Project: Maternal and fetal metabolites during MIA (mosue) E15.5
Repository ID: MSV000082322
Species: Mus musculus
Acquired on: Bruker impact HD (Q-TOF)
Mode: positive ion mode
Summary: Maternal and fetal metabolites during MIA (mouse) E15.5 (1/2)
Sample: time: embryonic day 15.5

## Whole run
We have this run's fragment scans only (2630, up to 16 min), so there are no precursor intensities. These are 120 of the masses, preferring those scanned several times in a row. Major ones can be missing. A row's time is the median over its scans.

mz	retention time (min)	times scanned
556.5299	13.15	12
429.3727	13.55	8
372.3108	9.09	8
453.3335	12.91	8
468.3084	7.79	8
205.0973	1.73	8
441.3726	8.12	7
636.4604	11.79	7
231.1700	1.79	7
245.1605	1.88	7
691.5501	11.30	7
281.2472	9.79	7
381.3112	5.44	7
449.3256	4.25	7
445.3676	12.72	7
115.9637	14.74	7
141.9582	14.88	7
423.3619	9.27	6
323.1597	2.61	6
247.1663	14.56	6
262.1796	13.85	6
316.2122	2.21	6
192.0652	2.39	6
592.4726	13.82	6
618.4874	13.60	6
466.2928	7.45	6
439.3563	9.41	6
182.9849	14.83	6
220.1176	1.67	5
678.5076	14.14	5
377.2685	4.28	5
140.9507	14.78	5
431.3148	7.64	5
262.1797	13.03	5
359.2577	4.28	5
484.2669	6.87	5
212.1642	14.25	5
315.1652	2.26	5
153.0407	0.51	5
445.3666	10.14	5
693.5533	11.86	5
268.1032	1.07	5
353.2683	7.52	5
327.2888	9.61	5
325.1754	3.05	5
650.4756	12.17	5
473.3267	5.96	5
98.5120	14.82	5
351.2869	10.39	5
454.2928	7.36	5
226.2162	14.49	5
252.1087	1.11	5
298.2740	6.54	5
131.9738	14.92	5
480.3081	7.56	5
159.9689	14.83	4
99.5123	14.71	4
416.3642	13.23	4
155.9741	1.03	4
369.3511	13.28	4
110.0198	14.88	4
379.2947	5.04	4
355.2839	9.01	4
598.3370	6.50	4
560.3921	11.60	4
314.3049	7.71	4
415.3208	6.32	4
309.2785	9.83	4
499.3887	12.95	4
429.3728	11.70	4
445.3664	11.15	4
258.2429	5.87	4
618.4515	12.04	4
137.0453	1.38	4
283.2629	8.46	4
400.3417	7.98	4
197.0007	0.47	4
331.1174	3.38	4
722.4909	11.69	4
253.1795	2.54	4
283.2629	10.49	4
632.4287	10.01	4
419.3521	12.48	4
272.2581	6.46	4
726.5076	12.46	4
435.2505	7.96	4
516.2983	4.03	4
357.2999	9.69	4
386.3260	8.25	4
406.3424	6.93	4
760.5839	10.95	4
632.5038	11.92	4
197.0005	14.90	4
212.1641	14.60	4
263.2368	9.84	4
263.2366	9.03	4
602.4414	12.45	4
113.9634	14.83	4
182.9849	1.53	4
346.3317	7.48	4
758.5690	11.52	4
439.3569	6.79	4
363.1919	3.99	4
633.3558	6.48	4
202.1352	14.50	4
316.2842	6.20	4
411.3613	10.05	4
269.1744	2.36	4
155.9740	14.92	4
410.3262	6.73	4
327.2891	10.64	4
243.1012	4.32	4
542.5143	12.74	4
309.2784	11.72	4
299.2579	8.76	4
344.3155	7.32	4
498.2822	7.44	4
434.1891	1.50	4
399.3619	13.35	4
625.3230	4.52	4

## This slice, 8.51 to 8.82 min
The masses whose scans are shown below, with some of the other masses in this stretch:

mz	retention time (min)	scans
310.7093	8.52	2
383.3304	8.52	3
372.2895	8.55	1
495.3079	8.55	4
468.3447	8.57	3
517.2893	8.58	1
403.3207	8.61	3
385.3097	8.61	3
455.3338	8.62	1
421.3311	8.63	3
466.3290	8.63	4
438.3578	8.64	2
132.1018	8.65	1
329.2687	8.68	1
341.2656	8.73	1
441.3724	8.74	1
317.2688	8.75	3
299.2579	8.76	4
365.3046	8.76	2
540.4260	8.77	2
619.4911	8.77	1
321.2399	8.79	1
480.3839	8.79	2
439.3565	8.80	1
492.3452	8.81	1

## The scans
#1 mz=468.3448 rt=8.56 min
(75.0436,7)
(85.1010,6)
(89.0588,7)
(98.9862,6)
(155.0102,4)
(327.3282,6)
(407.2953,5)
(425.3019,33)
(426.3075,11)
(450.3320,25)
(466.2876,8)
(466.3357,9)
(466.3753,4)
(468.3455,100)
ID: Ion formula probably C23H51NO6P+.
Annotated peaks:
- 468.3455 = C23H51NO6P+ precursor
- 450.3320 = C23H49NO5P+ (loss of H2O)
- 425.3019 = C21H46O6P+ (loss of C2H5N)
- 155.0102 = C3H8O5P+
- 85.1010 = C6H13+
- 75.0436 = C3H7O2+

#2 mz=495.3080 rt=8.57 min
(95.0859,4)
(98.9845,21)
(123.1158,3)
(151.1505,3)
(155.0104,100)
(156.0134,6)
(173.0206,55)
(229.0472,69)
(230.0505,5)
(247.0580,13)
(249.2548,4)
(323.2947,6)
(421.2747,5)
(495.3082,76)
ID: Likely the lipid LPG O-18:2 (C24H47O8P, [M+H]+).
Annotated peaks:
- 495.3082 = C24H48O8P+ precursor
- 323.2947 = C21H39O2+
- 247.0580 = C6H16O8P+
- 229.0472 = C6H14O7P+
- 173.0206 = C3H10O6P+
- 155.0104 = C3H8O5P+
- 98.9845 = H4O4P+
- 95.0859 = C7H11+

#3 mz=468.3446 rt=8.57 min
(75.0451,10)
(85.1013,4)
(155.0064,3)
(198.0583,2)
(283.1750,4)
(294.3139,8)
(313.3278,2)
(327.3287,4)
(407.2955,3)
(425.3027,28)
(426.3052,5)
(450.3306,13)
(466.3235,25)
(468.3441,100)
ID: Composition C23H51NO6P+; not identified further. This scan alone may not settle the call.

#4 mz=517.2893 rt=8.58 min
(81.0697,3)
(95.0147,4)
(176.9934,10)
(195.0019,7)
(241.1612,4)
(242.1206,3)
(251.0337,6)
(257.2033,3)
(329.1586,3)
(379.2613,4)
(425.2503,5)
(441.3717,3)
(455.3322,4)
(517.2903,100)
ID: Comes out with scan 2, and together they fit one molecule, C24H47O8P, as [M+H]+ there and [M+Na]+ here. So this ion is probably C24H47NaO8P+.

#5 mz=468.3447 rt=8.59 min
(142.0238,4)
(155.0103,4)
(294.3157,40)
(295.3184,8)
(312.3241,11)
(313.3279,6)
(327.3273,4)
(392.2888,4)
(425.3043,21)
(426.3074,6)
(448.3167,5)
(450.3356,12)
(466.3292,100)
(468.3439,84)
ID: Composition C23H51NO6P+; not identified further.

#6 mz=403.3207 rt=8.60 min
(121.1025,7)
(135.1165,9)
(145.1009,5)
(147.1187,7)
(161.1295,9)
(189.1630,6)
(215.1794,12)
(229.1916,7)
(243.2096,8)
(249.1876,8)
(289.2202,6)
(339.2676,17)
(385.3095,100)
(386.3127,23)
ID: Ion formula probably C26H43O3+. Another ion of the same compound would help confirm this.
Annotated peaks:
- 385.3095 = C26H41O2+ (loss of H2O)
- 339.2676 = C24H35O+
- 243.2096 = C18H27+
- 215.1794 = C16H23+
- 189.1630 = C14H21+
- 145.1009 = C11H13+
- 135.1165 = C10H15+

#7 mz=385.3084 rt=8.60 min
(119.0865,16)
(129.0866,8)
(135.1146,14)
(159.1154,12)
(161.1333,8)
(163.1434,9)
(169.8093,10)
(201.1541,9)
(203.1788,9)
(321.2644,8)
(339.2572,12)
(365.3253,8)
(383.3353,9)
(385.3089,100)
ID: Ion formula probably C26H41O2+. This scan alone may not settle the call.

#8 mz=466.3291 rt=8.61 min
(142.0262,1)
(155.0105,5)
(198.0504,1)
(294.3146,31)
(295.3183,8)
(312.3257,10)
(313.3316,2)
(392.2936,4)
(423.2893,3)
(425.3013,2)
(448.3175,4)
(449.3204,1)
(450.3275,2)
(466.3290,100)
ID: Likely formula C23H48NO6P ([M+H]+, ion C23H49NO6P+). Class: Glycerophospholipids.
Structure candidates for C23H48NO6P [M+H]+, most likely first:
- CCCCCCCCC=CCCCCCCCCNCCOP(=O)(O)OCC(O)CO (in silico) (0.09)
- not listed (0.91)
Annotated peaks:
- 466.3290 = C23H49NO6P+ precursor
- 448.3175 = C23H47NO5P+ (loss of H2O)
- 425.3013 = C21H46O6P+ (loss of C2H3N)
- 312.3257 = C20H42NO+
- 294.3146 = C20H40N+
- 155.0105 = C3H8O5P+

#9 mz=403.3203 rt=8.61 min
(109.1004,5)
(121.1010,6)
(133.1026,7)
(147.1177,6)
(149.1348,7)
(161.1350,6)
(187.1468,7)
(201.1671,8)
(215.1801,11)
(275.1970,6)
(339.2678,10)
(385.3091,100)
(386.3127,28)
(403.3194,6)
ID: Composition C26H43O3+; not identified further. Another ion of the same compound would help confirm this.
Annotated peaks:
- 403.3194 = C26H43O3+ precursor
- 385.3091 = C26H41O2+ (loss of H2O)
- 339.2678 = C24H35O+
- 121.1010 = C9H13+
- 109.1004 = C8H13+

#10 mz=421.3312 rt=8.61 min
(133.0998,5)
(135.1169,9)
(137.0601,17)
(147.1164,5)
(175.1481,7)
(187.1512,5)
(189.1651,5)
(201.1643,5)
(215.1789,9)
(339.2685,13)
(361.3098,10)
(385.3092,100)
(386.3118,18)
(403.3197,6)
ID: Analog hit: a known compound | CC(CCC(=O)O)C1CCC2C3CCC4C(O)C(O)CCC4(C)C3CCC12C | [M+H]+ | delta +28.0313 | +C2H4. Likely C26H44O4, observed as [M+H]+. The link is tentative.
Annotated peaks:
- 385.3092 = C26H41O2+ (loss of 2 H2O)
- 339.2685 = C24H35O+
- 215.1789 = C16H23+
- 201.1643 = C15H21+
- 175.1481 = C13H19+
- 147.1164 = C11H15+
- 135.1169 = C10H15+

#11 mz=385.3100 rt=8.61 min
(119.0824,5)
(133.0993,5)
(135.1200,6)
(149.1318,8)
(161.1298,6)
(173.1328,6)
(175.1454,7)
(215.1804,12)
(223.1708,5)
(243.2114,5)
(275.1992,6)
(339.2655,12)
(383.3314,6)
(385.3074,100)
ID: Elutes with scan 10, and together they fit one molecule, C26H44O4, as [M+H]+ there and [M+H-2H2O]+ here. So this ion is probably C26H41O2+.

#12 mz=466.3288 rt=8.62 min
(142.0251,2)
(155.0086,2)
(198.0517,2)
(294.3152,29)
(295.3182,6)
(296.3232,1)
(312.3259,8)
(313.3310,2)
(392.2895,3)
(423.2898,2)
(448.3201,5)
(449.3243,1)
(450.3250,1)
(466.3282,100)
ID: Likely formula C23H48NO6P ([M+H]+, ion C23H49NO6P+). Class: Glycerophospholipids.
Structure candidates for C23H48NO6P [M+H]+, most likely first:
- CCCCCCCCC=CCCCCCCCCNCCOP(=O)(O)OCC(O)CO (in silico) (0.09)
- not listed (0.91)
Annotated peaks:
- 466.3282 = C23H49NO6P+ precursor
- 312.3259 = C20H42NO+
- 294.3152 = C20H40N+
- 198.0517 = C5H13NO5P+

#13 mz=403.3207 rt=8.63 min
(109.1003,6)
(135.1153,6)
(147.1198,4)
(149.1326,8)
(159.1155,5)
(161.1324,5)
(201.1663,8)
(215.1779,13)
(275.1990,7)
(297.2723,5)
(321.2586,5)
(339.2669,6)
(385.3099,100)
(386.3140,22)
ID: Comes out with scan 10, and together they fit one molecule, C26H44O4, as [M+H]+ there and [M+H-H2O]+ here. The ion is then C26H43O3+.
Annotated peaks:
- 385.3099 = C26H41O2+ (loss of H2O)
- 339.2669 = C24H35O+
- 161.1324 = C12H17+
- 149.1326 = C11H17+
- 109.1003 = C8H13+

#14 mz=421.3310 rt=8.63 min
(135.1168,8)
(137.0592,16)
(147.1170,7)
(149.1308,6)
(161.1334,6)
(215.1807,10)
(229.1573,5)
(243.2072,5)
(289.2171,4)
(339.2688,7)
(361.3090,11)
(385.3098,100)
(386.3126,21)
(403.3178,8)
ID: Tentatively CCOC(=O)CCC(C)C1CCC2C3CCC4CC(O)CCC4(C)C3CC(O)C12C or a related isomer (C26H44O4, [M+H]+). Class: Steroids and steroid derivatives.
Structure candidates for C26H44O4 [M+H]+, most likely first:
- CCOC(=O)CCC(C)C1CCC2C3CCC4CC(O)CCC4(C)C3CC(O)C12C (0.19)
- CCOC(=O)CCC(C)C1CCC2C3CC(O)C4CC(O)CCC4(C)C3CCC12C (0.06)
- CCOC(=O)CCC(C)C1CCC2C3C(O)CC4CC(O)CCC4(C)C3CCC12C (0.05)
- not listed (0.70)
Annotated peaks:
- 385.3098 = C26H41O2+ (loss of 2 H2O)
- 361.3090 = C24H41O2+ (loss of C2H4O2)
- 339.2688 = C24H35O+
- 147.1170 = C11H15+
- 137.0592 = C8H9O2+
- 135.1168 = C10H15+

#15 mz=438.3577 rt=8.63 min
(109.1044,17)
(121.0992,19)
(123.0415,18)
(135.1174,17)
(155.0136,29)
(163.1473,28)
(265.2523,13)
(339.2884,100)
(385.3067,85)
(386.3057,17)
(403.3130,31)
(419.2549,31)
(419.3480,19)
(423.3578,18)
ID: Appears at about the same time as scan 14, and the two masses fit one molecule, C26H44O4, as [M+H]+ there and [M+NH4]+ here. The ion is then C26H48NO4+.

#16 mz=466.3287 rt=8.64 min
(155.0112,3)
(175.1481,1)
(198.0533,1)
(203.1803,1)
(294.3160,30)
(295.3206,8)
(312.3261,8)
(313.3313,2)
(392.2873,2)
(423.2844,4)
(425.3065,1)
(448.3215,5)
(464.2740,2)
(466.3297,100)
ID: Likely the lipid LPE O-18:1 (C23H48NO6P, [M+H]+). This scan alone may not settle the call.
Annotated peaks:
- 466.3297 = C23H49NO6P+ precursor
- 312.3261 = C20H42NO+
- 294.3160 = C20H40N+

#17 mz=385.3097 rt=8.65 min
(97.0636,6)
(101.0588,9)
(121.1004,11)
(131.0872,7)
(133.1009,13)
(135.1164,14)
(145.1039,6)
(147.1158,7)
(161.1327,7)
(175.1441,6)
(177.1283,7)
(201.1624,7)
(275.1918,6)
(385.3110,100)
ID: Appears at about the same time as scan 14, and together they fit one molecule, C26H44O4, as [M+H]+ there and [M+H-2H2O]+ here. So this ion is probably C26H41O2+.

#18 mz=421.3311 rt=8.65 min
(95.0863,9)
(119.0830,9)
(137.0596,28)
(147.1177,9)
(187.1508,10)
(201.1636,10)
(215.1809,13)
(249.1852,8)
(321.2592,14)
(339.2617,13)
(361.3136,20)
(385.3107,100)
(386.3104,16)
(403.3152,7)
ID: Composition C26H45O4+; not identified further. Another ion of the same compound would help confirm this.
Annotated peaks:
- 385.3107 = C26H41O2+ (loss of 2 H2O)
- 249.1852 = C16H25O2+
- 201.1636 = C15H21+
- 137.0596 = C8H9O2+
- 95.0863 = C7H11+

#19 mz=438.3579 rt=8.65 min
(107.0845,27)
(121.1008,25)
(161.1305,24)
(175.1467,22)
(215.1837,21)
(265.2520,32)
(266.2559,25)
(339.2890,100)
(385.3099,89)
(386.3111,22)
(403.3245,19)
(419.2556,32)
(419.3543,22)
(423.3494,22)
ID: Comes out with scan 14, and together they fit one molecule, C26H44O4, as [M+H]+ there and [M+NH4]+ here. So this ion is probably C26H48NO4+.

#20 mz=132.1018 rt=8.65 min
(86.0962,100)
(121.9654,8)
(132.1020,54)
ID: Likely formula C6H13NO2 ([M+H]+, ion C6H14NO2+). Class: Carboxylic acids and derivatives.
Structure candidates for C6H13NO2 [M+H]+, most likely first:
- Leucine, CC(C)CC(N)C(=O)O (0.28)
- Isoleucine, CCC(C)C(N)C(=O)O (0.07)
- not listed (0.65)
Annotated peaks:
- 132.1020 = C6H14NO2+ precursor
- 86.0962 = C5H12N+ (loss of CH2O2)

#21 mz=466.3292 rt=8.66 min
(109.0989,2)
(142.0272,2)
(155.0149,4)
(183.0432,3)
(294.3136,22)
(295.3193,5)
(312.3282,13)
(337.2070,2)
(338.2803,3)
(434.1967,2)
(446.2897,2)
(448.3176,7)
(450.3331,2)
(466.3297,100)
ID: Composition C23H49NO6P+; not identified further.

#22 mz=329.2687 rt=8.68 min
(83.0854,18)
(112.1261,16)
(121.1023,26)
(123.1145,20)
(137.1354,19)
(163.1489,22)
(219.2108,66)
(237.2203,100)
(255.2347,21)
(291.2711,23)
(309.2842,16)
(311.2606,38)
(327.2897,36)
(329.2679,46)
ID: A weak lead: MG 16:1, C19H36O4, [M+H]+.

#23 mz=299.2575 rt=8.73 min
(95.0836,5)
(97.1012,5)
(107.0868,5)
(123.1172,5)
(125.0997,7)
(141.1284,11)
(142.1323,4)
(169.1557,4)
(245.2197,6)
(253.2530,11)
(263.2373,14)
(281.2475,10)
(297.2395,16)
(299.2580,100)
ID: Composition C18H35O3+; not identified further.

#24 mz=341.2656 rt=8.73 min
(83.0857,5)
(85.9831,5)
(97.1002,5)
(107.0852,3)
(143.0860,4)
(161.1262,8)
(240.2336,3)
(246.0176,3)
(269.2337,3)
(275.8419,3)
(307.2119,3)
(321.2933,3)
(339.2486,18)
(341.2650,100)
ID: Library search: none. No formula scored well. By mass alone: 107.0852 C8H11+, 83.0857 C6H11+.

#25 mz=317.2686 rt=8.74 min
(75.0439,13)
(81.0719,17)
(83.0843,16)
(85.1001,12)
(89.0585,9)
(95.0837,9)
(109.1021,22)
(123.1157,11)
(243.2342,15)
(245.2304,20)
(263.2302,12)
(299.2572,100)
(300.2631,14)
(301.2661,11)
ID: Likely the lipid MG 15:0 (C18H36O4, [M+H]+).
Annotated peaks:
- 299.2572 = C18H35O3+ (loss of H2O)
- 123.1157 = C9H15+
- 85.1001 = C6H13+
- 75.0439 = C3H7O2+

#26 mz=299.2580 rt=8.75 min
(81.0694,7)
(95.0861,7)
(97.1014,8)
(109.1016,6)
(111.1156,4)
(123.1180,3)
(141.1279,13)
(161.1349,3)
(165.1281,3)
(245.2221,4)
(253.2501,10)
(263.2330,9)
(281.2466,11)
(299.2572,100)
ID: Composition C18H35O3+; not identified further. This scan alone may not settle the call.
Structure candidates, most likely first:
- FA 18:1+1O, CCCCCCCCC1OC1CCCCCCCC(=O)O as [M+H]+ (0.23)
- 10-Oxooctadecanoic acid, CCCCCCCCC(=O)CCCCCCCCC(=O)O as [M+H]+ (0.10)
- 8-(4-heptyloxetan-2-yl)octanoic acid, CCCCCCCC1CC(CCCCCCCC(=O)O)O1 as [M+H]+ (0.03)
- 9,10-Dihydroxystearic acid, CCCCCCCCC(O)C(O)CCCCCCCC(=O)O as [M+H-H2O]+ (0.03)
- not listed (0.61)
Annotated peaks:
- 299.2572 = C18H35O3+ precursor
- 281.2466 = C18H33O2+ (loss of H2O)
- 141.1279 = C9H17O+
- 109.1016 = C8H13+
- 97.1014 = C7H13+
- 95.0861 = C7H11+
- 81.0694 = C6H9+

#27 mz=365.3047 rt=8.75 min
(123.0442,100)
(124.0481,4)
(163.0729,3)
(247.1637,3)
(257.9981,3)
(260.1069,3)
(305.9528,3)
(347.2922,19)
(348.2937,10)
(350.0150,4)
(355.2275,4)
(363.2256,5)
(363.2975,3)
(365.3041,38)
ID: Ion formula probably C23H41O3+. The call may need more than this one scan.
Annotated peaks:
- 123.0442 = C7H7O2+

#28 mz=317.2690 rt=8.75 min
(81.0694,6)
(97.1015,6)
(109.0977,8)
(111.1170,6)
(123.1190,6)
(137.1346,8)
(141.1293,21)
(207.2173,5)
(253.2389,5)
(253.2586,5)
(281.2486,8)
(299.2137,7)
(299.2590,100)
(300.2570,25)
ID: Likely formula C18H36O4 ([M+H]+, ion C18H37O4+).

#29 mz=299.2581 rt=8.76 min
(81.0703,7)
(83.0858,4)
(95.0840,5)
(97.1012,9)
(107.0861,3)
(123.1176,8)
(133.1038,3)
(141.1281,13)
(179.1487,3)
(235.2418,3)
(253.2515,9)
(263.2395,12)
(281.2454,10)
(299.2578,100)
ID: Ion formula probably C18H35O3+. This scan alone may not settle the call.

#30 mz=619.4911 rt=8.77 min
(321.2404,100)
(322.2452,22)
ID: Ion formula probably C36H68NaO6+.
Annotated peaks:
- 321.2404 = C18H34NaO3+

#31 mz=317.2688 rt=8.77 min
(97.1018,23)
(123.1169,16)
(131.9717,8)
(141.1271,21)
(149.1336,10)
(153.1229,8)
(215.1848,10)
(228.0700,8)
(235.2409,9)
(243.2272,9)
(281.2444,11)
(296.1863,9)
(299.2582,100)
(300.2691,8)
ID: Composition C18H37O4+; not identified further.
Annotated peaks:
- 299.2582 = C18H35O3+ (loss of H2O)
- 235.2409 = C17H31+
- 141.1271 = C9H17O+
- 123.1169 = C9H15+
- 97.1018 = C7H13+

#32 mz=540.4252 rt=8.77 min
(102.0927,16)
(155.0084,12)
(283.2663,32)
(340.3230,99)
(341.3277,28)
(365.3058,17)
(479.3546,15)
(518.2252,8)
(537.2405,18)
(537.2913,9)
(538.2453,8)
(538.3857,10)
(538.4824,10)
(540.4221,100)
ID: Ion formula probably C31H58NO6+.

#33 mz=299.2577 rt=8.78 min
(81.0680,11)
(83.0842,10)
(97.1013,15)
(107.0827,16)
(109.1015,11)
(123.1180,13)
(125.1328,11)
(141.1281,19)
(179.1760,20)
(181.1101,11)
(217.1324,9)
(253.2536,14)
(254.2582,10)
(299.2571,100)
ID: Composition C18H35O3+; not identified further.

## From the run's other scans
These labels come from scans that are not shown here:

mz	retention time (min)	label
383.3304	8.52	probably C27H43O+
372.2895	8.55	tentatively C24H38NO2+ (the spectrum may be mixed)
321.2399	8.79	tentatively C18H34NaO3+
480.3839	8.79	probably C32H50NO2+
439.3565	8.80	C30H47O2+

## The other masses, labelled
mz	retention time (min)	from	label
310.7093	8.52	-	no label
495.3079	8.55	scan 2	likely LPG O-18:2, C24H47O8P [M+H]+
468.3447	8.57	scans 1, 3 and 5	tentatively C23H51NO6P+
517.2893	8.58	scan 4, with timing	probably [M+Na]+ of the molecule that gives 495.3079 (likely LPG O-18:2)
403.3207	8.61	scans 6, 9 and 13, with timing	probably [M+H-H2O]+ of the molecule that gives 421.3311 (C26H44O4)
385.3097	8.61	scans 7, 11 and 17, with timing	probably [M+H-2H2O]+ of the molecule that gives 421.3311 (C26H44O4)
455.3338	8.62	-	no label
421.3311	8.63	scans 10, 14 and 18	tentatively CCOC(=O)CCC(C)C1CCC2C3CCC4CC(O)CCC4(C)C3CC(O)C12C or an isomer, C26H44O4 [M+H]+
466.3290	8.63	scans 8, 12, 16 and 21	likely LPE O-18:1, C23H48NO6P [M+H]+
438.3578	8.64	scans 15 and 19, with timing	probably [M+NH4]+ of the molecule that gives 421.3311 (C26H44O4)
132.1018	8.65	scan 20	probably C6H13NO2 [M+H]+
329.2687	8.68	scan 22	tentatively MG 16:1, C19H36O4 [M+H]+
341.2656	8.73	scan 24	no label
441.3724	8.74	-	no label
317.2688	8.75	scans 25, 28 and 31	likely MG 15:0, C18H36O4 [M+H]+
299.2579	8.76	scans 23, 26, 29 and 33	probably C18H35O3+
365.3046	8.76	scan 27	tentatively C23H41O3+
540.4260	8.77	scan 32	tentatively C31H58NO6+
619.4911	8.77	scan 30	tentatively C36H68NaO6+
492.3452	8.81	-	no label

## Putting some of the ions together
- At 8.55 min, 2 masses probably come from one molecule, likely LPG O-18:2 (C24H47O8P): 495.3079 [M+H]+ and 517.2893 [M+Na]+.
- At 8.63 min, 4 masses probably come from one molecule, tentatively CCOC(=O)CCC(C)C1CCC2C3CCC4CC(O)CCC4(C)C3CC(O)C12C or an isomer (C26H44O4): 421.3311 [M+H]+, 438.3578 [M+NH4]+, 403.3207 [M+H-H2O]+ and 385.3097 [M+H-2H2O]+.